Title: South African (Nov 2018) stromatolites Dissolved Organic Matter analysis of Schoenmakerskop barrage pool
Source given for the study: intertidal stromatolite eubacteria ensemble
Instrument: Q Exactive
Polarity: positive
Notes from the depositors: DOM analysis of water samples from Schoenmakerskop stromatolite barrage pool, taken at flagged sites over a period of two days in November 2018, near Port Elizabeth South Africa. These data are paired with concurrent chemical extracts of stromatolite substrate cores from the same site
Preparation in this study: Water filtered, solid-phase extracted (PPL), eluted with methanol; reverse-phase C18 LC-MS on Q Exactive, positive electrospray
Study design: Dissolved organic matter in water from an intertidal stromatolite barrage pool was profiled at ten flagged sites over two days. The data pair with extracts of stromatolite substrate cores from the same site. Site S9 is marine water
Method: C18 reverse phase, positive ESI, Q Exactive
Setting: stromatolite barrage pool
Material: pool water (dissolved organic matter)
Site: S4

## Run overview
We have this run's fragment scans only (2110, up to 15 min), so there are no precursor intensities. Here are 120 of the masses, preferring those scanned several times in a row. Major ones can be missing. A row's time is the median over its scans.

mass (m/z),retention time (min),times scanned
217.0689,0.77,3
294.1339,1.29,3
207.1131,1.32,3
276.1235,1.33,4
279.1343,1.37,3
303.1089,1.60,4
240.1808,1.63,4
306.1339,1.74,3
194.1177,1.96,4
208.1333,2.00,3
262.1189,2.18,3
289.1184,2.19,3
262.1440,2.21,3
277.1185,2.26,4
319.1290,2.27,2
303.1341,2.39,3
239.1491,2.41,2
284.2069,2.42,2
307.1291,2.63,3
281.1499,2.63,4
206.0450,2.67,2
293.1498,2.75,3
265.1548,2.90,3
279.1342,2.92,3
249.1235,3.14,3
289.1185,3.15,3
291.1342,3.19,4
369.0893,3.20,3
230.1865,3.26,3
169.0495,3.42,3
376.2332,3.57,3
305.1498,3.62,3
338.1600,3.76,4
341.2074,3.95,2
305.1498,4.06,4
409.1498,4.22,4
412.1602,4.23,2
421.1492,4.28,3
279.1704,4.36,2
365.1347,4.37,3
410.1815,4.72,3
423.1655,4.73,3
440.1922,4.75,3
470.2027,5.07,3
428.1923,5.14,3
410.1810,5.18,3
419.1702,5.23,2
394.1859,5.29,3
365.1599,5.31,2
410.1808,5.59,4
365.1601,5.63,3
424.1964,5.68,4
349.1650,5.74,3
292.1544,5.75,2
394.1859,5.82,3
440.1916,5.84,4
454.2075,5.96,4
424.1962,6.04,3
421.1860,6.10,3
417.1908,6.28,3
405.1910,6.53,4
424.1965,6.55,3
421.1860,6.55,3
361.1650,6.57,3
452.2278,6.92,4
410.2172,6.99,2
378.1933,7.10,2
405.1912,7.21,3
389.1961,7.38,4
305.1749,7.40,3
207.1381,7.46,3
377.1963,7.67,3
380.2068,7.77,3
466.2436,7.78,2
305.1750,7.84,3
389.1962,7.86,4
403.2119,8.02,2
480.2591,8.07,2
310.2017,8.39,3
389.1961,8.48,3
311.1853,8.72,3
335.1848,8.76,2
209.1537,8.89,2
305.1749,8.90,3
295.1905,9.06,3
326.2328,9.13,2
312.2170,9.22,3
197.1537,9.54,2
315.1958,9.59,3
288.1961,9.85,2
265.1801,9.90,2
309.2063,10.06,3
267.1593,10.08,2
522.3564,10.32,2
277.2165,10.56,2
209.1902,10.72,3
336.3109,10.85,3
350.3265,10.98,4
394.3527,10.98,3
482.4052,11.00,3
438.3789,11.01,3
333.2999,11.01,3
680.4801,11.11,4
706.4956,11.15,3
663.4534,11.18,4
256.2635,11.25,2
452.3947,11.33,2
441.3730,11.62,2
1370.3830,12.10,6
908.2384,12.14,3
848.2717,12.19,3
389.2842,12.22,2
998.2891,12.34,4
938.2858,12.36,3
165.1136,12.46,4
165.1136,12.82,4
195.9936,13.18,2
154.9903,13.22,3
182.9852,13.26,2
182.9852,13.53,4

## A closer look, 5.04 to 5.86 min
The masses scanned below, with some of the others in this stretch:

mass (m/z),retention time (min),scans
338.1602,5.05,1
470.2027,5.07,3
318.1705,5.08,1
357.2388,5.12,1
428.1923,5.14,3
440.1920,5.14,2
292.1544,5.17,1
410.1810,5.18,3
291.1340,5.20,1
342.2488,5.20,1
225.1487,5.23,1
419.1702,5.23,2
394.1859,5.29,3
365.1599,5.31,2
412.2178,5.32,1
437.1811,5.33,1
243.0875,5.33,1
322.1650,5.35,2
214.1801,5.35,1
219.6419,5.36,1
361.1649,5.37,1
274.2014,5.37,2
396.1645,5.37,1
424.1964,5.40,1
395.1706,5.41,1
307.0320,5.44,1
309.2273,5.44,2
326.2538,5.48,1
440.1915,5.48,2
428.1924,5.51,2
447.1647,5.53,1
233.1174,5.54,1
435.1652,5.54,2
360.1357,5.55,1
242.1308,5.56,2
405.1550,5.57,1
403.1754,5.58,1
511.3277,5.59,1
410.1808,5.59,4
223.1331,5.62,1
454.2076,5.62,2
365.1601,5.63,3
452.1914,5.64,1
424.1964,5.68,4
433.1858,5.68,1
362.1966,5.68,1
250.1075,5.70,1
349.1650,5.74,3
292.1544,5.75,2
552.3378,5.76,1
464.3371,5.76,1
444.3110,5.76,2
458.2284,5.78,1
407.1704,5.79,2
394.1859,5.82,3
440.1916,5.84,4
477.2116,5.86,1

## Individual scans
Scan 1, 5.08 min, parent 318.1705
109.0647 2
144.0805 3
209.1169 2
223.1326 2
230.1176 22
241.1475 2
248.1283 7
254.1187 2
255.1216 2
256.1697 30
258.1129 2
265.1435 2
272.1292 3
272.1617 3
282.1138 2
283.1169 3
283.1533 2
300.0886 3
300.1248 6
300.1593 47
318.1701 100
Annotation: The ion is C18H24NO4+. Estimated probability 0.96.
Assigned peaks: 318.1701 C18H24NO4+ precursor; 300.1593 C18H22NO3+ loss of H2O; 272.1292 C16H18NO3+ loss of C2H6O; 258.1129 C15H16NO3+ loss of C3H8O; 256.1697 C17H22NO+ loss of CH2O3; 248.1283 C14H18NO3+ loss of C4H6O; 230.1176 C14H16NO2+ loss of C4H8O2; 223.1326 C13H19O3+ loss of C5H5NO; 144.0805 C10H10N+

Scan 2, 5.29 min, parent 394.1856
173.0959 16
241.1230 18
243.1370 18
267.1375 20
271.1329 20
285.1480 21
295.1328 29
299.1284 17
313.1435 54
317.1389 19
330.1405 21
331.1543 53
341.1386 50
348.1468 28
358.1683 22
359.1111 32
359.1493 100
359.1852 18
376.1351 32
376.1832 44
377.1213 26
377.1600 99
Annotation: Losses from the precursor: NH3 to 377.1600, H2O + NH3 to 359.1493. Ranked ion formulas (unconfirmed): C20H28NO7+, score 0.50.

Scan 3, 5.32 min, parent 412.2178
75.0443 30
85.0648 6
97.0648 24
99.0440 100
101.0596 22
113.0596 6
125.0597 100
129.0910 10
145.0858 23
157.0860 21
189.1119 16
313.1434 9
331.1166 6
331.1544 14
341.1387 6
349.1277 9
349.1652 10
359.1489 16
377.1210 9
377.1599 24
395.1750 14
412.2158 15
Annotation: Ranked ion formulas (unconfirmed): C17H34NO10+, score 0.53. Top candidate: [M+NH4]+ of C17H30O10. Assuming C17H34NO10+: peaks explained: 189.1119 C9H17O4+, 157.0860 C8H13O3+, 145.0858 C7H13O3+, 129.0910 C7H13O2+, 125.0597 C7H9O2+, 113.0596 C6H9O2+, 101.0596 C5H9O2+, 99.0440 C5H7O2+, 97.0648 C6H9O+, 85.0648 C5H9O+, 75.0443 C3H7O2+.

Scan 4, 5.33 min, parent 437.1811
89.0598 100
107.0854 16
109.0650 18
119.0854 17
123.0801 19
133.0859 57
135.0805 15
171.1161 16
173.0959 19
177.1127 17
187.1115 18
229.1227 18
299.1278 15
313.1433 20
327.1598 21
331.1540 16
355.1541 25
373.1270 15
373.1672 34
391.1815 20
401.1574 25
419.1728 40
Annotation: Ion formula probably C22H29O9+. Estimated probability 0.65.
Assigned peaks: 373.1270 C20H21O7+; 355.1541 C21H23O5+; 331.1540 C19H23O5+; 327.1598 C20H23O4+; 313.1433 C19H21O4+; 299.1278 C18H19O4+; 229.1227 C15H17O2+; 187.1115 C13H15O+; 177.1127 C8H17O4+; 173.0959 C12H13O+; 171.1161 C13H15+; 119.0854 C9H11+; 109.0650 C7H9O+; 107.0854 C8H11+; 89.0598 C4H9O2+

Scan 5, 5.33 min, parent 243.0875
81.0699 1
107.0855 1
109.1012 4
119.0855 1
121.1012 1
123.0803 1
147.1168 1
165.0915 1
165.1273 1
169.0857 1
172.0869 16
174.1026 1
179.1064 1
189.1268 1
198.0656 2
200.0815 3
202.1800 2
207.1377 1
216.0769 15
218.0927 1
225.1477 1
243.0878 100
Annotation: Likely lumichrome, Cc1cc2nc3[nH]c(=O)[nH]c(=O)c3nc2cc1C (C12H10N4O2, [M+H]+). Estimated probability 0.90.
Candidates for C12H10N4O2 [M+H]+, with the chance of each: lumichrome, Cc1cc2nc3[nH]c(=O)[nH]c(=O)c3nc2cc1C, p=0.90; other, p=0.10
Assigned peaks: 243.0878 C12H11N4O2+ precursor; 216.0769 C11H10N3O2+ loss of HCN; 200.0815 C11H10N3O+ loss of HNCO; 198.0656 C11H8N3O+ loss of CH3NO; 172.0869 C10H10N3+ loss of C2HNO2; 119.0855 C9H11+

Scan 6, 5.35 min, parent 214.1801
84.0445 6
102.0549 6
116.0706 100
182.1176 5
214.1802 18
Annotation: Tentatively 1-heptan-2-ylpyrrolidine-2-carboxylic acid, CCCCCC(C)N1CCCC1C(=O)O (C12H23NO2, [M+H]+). Estimated probability 0.56.
Candidates for C12H23NO2 [M+H]+, with the chance of each: 1-heptan-2-ylpyrrolidine-2-carboxylic acid, CCCCCC(C)N1CCCC1C(=O)O, p=0.56; other, p=0.44
Assigned peaks: 214.1802 C12H24NO2+ precursor; 116.0706 C5H10NO2+ loss of C7H14; 102.0549 C4H8NO2+; 84.0445 C4H6NO+

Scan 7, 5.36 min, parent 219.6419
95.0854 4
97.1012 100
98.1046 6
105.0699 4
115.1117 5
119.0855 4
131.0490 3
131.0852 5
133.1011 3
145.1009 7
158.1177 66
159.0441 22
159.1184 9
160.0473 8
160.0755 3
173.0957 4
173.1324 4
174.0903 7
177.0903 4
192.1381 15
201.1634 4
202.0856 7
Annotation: No annotation.

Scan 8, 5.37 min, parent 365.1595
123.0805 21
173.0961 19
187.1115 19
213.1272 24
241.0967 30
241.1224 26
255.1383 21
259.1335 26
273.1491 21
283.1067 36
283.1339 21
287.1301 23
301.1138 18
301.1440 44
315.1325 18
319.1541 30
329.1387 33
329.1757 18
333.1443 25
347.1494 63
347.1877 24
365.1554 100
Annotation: Losses from the precursor: H2O to 347.1494, 2 H2O to 329.1387, CH2O2 to 319.1541, CH2O2 + H2O to 301.1440.

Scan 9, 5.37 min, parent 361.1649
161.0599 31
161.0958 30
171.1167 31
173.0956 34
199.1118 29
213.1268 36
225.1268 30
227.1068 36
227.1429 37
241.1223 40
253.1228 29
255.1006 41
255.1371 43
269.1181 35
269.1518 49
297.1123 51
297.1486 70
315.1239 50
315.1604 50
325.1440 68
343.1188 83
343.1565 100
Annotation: Losses from the precursor: 2 H2O to 325.1440, CH2O2 to 315.1604, C2H6O to 315.1239, CH2O2 + H2O to 297.1486. Fragments with one fitting formula: 171.1167 C13H15+.

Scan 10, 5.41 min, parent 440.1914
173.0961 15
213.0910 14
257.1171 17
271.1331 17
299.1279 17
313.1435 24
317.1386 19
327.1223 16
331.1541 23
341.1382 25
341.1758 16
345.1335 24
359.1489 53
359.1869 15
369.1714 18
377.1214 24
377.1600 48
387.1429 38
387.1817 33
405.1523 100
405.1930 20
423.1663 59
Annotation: Ion C21H30NO9+, likely [M+NH4]+ of C21H26O9; structure open. Estimated probability 0.95.
Assigned peaks: 423.1663 C21H27O9+ loss of NH3; 387.1429 C21H23O7+ loss of 2 H2O + NH3; 377.1600 C20H25O7+ loss of CH5NO2; 359.1489 C20H23O6+; 345.1335 C19H21O6+; 341.1382 C20H21O5+; 331.1541 C19H23O5+; 327.1223 C19H19O5+; 317.1386 C18H21O5+; 313.1435 C19H21O4+; 299.1279 C18H19O4+; 271.1331 C17H19O3+; 257.1171 C16H17O3+; 213.0910 C14H13O2+; 173.0961 C12H13O+

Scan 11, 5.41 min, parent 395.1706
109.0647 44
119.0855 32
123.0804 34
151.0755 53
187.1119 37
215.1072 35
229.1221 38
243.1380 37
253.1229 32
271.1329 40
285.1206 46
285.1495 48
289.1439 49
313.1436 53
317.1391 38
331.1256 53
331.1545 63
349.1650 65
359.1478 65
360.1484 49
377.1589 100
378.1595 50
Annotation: The ion is C20H27O8+. Estimated probability 1.00.
Assigned peaks: 377.1589 C20H25O7+ loss of H2O; 359.1478 C20H23O6+ loss of 2 H2O; 349.1650 C19H25O6+ loss of CH2O2; 331.1545 C19H23O5+ loss of CH2O2 + H2O; 317.1391 C18H21O5+ loss of C2H6O3; 313.1436 C19H21O4+; 289.1439 C17H21O4+; 285.1495 C18H21O3+; 271.1329 C17H19O3+; 253.1229 C17H17O2+; 243.1380 C16H19O2+; 229.1221 C15H17O2+; 215.1072 C14H15O2+; 187.1119 C13H15O+; 151.0755 C9H11O2+; 119.0855 C9H11+; 109.0647 C7H9O+

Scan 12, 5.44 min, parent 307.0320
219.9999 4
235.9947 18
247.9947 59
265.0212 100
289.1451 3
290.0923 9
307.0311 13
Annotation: Ion formula probably C12H11N4O2S2+. Estimated probability 0.54.
Assigned peaks: 307.0311 C12H11N4O2S2+ precursor; 265.0212 C10H9N4OS2+ loss of C2H2O; 247.9947 C10H6N3OS2+ loss of C2H5NO; 235.9947 C9H6N3OS2+ loss of C3H5NO

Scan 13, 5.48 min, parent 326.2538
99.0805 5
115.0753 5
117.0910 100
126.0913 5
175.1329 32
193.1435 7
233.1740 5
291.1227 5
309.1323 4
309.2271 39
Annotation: Tentatively PPG (5), CC(O)COC(C)COC(C)COC(C)COC(C)CO or a related isomer (C15H32O6, [M+NH4]+). Estimated probability 0.55. Class: Organooxygen compounds.
Candidates for C15H32O6 [M+NH4]+, with the chance of each: PPG (5), CC(O)COC(C)COC(C)COC(C)COC(C)CO, p=0.33; OCCCOCCCOCCCOCCCOCCCO, p=0.22; CC(O)COCC(C)OCC(C)OCC(C)OCC(C)O (in silico), p=0.06; CC(O)COC(C)COCC(C)OCC(C)OCC(C)O, p=0.04; CC(O)COCC(C)OC(C)COCC(C)OC(C)CO, p=0.03; other, p=0.32
Assigned peaks: 309.2271 C15H33O6+ loss of NH3; 233.1740 C12H25O4+; 193.1435 C9H21O4+; 175.1329 C9H19O3+; 117.0910 C6H13O2+; 115.0753 C6H11O2+; 99.0805 C6H11O+

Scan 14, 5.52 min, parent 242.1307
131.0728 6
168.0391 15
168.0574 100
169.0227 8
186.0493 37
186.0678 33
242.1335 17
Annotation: Tentatively threo-Dihydrobupropion, CC(NC(C)(C)C)C(O)c1cccc(Cl)c1 (C13H20ClNO, [M+H]+). Estimated probability 0.69.
Candidates for C13H20ClNO [M+H]+, with the chance of each: threo-Dihydrobupropion, CC(NC(C)(C)C)C(O)c1cccc(Cl)c1, p=0.69; other, p=0.31
Assigned peaks: 242.1335 C13H21ClNO+ precursor; 186.0678 C9H13ClNO+ loss of C4H8; 168.0574 C9H11ClN+ loss of C4H10O

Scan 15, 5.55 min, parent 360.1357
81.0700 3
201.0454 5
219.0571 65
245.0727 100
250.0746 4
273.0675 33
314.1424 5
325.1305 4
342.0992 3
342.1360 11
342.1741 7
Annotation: Ranked ion formulas (unconfirmed): C19H23NO4P+, score 0.50; C18H19FN3O4+, score 0.42.

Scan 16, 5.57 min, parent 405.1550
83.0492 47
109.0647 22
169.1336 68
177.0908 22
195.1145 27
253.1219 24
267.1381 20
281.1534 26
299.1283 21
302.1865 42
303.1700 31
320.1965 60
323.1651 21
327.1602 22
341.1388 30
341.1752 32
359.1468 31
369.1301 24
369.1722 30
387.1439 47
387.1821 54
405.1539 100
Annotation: Ion formula probably C21H25O8+. This spectrum alone may not be enough to confirm it. Estimated probability 0.64.
Assigned peaks: 405.1539 C21H25O8+ precursor; 387.1439 C21H23O7+ loss of H2O; 341.1388 C20H21O5+ loss of CH2O2 + H2O; 327.1602 C20H23O4+ loss of CH2O4; 299.1283 C18H19O4+; 281.1534 C19H21O2+; 267.1381 C18H19O2+; 253.1219 C17H17O2+; 177.0908 C11H13O2+; 109.0647 C7H9O+; 83.0492 C5H7O+

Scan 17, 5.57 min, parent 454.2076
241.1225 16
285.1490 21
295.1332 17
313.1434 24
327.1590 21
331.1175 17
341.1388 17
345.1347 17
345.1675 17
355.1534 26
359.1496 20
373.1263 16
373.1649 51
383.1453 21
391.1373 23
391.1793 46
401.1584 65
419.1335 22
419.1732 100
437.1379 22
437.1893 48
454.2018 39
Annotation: Ion C22H32NO9+, likely [M+NH4]+ of C22H28O9; structure open. Estimated probability 0.94.
Assigned peaks: 454.2018 C22H32NO9+ precursor; 401.1584 C22H25O7+ loss of 2 H2O + NH3; 391.1373 C20H23O8+; 373.1649 C21H25O6+; 359.1496 C20H23O6+; 355.1534 C21H23O5+; 341.1388 C20H21O5+; 327.1590 C20H23O4+; 313.1434 C19H21O4+; 295.1332 C19H19O3+; 285.1490 C18H21O3+; 241.1225 C16H17O2+

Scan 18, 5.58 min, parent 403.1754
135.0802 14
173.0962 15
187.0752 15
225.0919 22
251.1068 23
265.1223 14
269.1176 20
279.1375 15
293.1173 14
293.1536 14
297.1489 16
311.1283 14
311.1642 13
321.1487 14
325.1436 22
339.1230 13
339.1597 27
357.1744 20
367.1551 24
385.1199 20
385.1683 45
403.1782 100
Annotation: Losses from the precursor: 2 H2O to 367.1551, CH2O2 + H2O to 339.1597.

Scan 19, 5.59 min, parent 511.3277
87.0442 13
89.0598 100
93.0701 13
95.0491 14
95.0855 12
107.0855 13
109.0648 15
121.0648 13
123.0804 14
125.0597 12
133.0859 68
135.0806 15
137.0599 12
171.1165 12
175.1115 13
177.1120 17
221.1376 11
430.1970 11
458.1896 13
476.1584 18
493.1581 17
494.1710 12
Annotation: Fragments with one fitting formula: 171.1165 C13H15+, 137.0599 C8H9O2+, 125.0597 C7H9O2+, 121.0648 C8H9O+, 109.0648 C7H9O+, 107.0855 C8H11+, 95.0855 C7H11+, 95.0491 C6H7O+, 93.0701 C7H9+, 89.0598 C4H9O2+, 87.0442 C4H7O2+. Commonly read as 89.0598 (polyethylene glycol unit), though other structures fit. Ranked ion formulas (unconfirmed): C28H47O8+, score 0.28.

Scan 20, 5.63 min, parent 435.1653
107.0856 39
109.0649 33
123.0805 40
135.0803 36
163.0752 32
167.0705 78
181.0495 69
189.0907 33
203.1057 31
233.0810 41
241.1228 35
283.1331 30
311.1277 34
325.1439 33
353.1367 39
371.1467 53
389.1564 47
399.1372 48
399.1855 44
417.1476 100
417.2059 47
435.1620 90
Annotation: Fragments with one fitting formula: 167.0705 C9H11O3+, 109.0649 C7H9O+, 107.0856 C8H11+.

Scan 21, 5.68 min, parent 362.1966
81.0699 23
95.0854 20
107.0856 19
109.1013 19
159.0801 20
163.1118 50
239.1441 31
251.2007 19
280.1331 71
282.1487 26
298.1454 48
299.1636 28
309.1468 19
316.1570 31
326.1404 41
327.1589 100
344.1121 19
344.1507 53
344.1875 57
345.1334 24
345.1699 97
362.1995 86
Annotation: Losses from the precursor: NH3 to 345.1699, H2O + NH3 to 327.1589. Ranked ion formulas (unconfirmed): C20H28NO5+, score 0.82. Assuming C20H28NO5+: peaks explained: 345.1699 C20H25O5+, 327.1589 C20H23O4+, 299.1636 C19H23O3+, 282.1487 C18H20NO2+, 280.1331 C18H18NO2+, 163.1118 C11H15O+, 159.0801 C11H11O+, 109.1013 C8H13+, 107.0856 C8H11+, 95.0854 C7H11+, 81.0699 C6H9+.

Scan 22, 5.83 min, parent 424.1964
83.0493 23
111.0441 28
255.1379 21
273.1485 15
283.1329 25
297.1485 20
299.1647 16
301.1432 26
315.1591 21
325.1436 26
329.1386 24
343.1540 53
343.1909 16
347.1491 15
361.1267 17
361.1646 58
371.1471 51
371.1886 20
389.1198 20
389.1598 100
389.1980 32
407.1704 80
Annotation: Ion C21H30NO8+, likely [M+NH4]+ of C21H26O8; structure open. Estimated probability 0.90.
Assigned peaks: 407.1704 C21H27O8+ loss of NH3; 389.1598 C21H25O7+ loss of H2O + NH3; 361.1646 C20H25O6+ loss of CH5NO2; 347.1491 C19H23O6+ loss of C2H7NO2; 343.1540 C20H23O5+; 329.1386 C19H21O5+; 325.1436 C20H21O4+; 315.1591 C19H23O4+; 301.1432 C18H21O4+; 299.1647 C19H23O3+; 297.1485 C19H21O3+; 283.1329 C18H19O3+; 273.1485 C17H21O3+; 255.1379 C17H19O2+; 111.0441 C6H7O2+; 83.0493 C5H7O+

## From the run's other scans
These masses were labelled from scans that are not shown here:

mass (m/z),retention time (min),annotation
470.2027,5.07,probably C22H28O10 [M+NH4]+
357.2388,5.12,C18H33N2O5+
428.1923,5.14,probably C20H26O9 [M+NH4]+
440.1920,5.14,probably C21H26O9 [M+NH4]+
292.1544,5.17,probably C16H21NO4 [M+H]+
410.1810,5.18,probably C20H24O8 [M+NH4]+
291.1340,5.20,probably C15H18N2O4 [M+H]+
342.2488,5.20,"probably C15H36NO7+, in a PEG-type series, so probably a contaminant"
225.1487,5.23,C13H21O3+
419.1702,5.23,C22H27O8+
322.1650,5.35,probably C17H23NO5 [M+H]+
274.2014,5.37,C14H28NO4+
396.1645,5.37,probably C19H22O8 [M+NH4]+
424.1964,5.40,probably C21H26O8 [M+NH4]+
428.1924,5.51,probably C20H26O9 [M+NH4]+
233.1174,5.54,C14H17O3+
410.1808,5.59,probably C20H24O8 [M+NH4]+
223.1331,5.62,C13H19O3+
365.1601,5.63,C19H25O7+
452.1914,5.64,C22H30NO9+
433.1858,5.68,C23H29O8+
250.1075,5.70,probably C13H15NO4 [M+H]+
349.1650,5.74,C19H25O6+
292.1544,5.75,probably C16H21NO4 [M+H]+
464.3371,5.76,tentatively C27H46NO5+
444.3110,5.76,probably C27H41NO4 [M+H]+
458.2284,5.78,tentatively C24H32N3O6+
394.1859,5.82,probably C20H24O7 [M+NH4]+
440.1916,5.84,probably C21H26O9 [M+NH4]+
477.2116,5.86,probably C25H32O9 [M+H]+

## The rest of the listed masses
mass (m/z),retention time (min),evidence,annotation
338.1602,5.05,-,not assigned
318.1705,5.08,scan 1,C18H24NO4+
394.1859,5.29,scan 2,not assigned
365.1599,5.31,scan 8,not assigned
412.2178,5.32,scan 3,not assigned
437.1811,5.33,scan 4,tentatively C22H29O9+
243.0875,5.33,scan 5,"likely lumichrome, C12H10N4O2 [M+H]+"
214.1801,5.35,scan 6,"tentatively 1-heptan-2-ylpyrrolidine-2-carboxylic acid, C12H23NO2 [M+H]+"
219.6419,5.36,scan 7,not assigned
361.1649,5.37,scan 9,not assigned
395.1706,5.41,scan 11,C20H27O8+
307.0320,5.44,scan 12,tentatively C12H11N4O2S2+
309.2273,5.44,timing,"probably [M+H]+ of the molecule that gives 326.2538 (tentatively PPG (5) or an isomer), usually a lab contaminant"
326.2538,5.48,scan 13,"tentatively PPG (5) or an isomer, C15H32O6 [M+NH4]+, usually a lab contaminant"
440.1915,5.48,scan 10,probably C21H26O9 [M+NH4]+
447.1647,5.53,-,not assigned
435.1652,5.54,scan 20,not assigned
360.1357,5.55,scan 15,not assigned
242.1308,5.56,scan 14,"tentatively threo-Dihydrobupropion, C13H20ClNO [M+H]+"
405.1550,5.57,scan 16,tentatively C21H25O8+
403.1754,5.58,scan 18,not assigned
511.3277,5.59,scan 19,not assigned
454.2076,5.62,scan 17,probably C22H28O9 [M+NH4]+
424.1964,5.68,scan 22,probably C21H26O8 [M+NH4]+
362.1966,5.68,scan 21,not assigned
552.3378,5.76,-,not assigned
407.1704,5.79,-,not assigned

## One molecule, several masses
- At 5.48 min, 2 masses probably come from one molecule, tentatively PPG (5) or an isomer (C15H32O6), usually a lab contaminant: 326.2538 [M+NH4]+ and 309.2273 [M+H]+.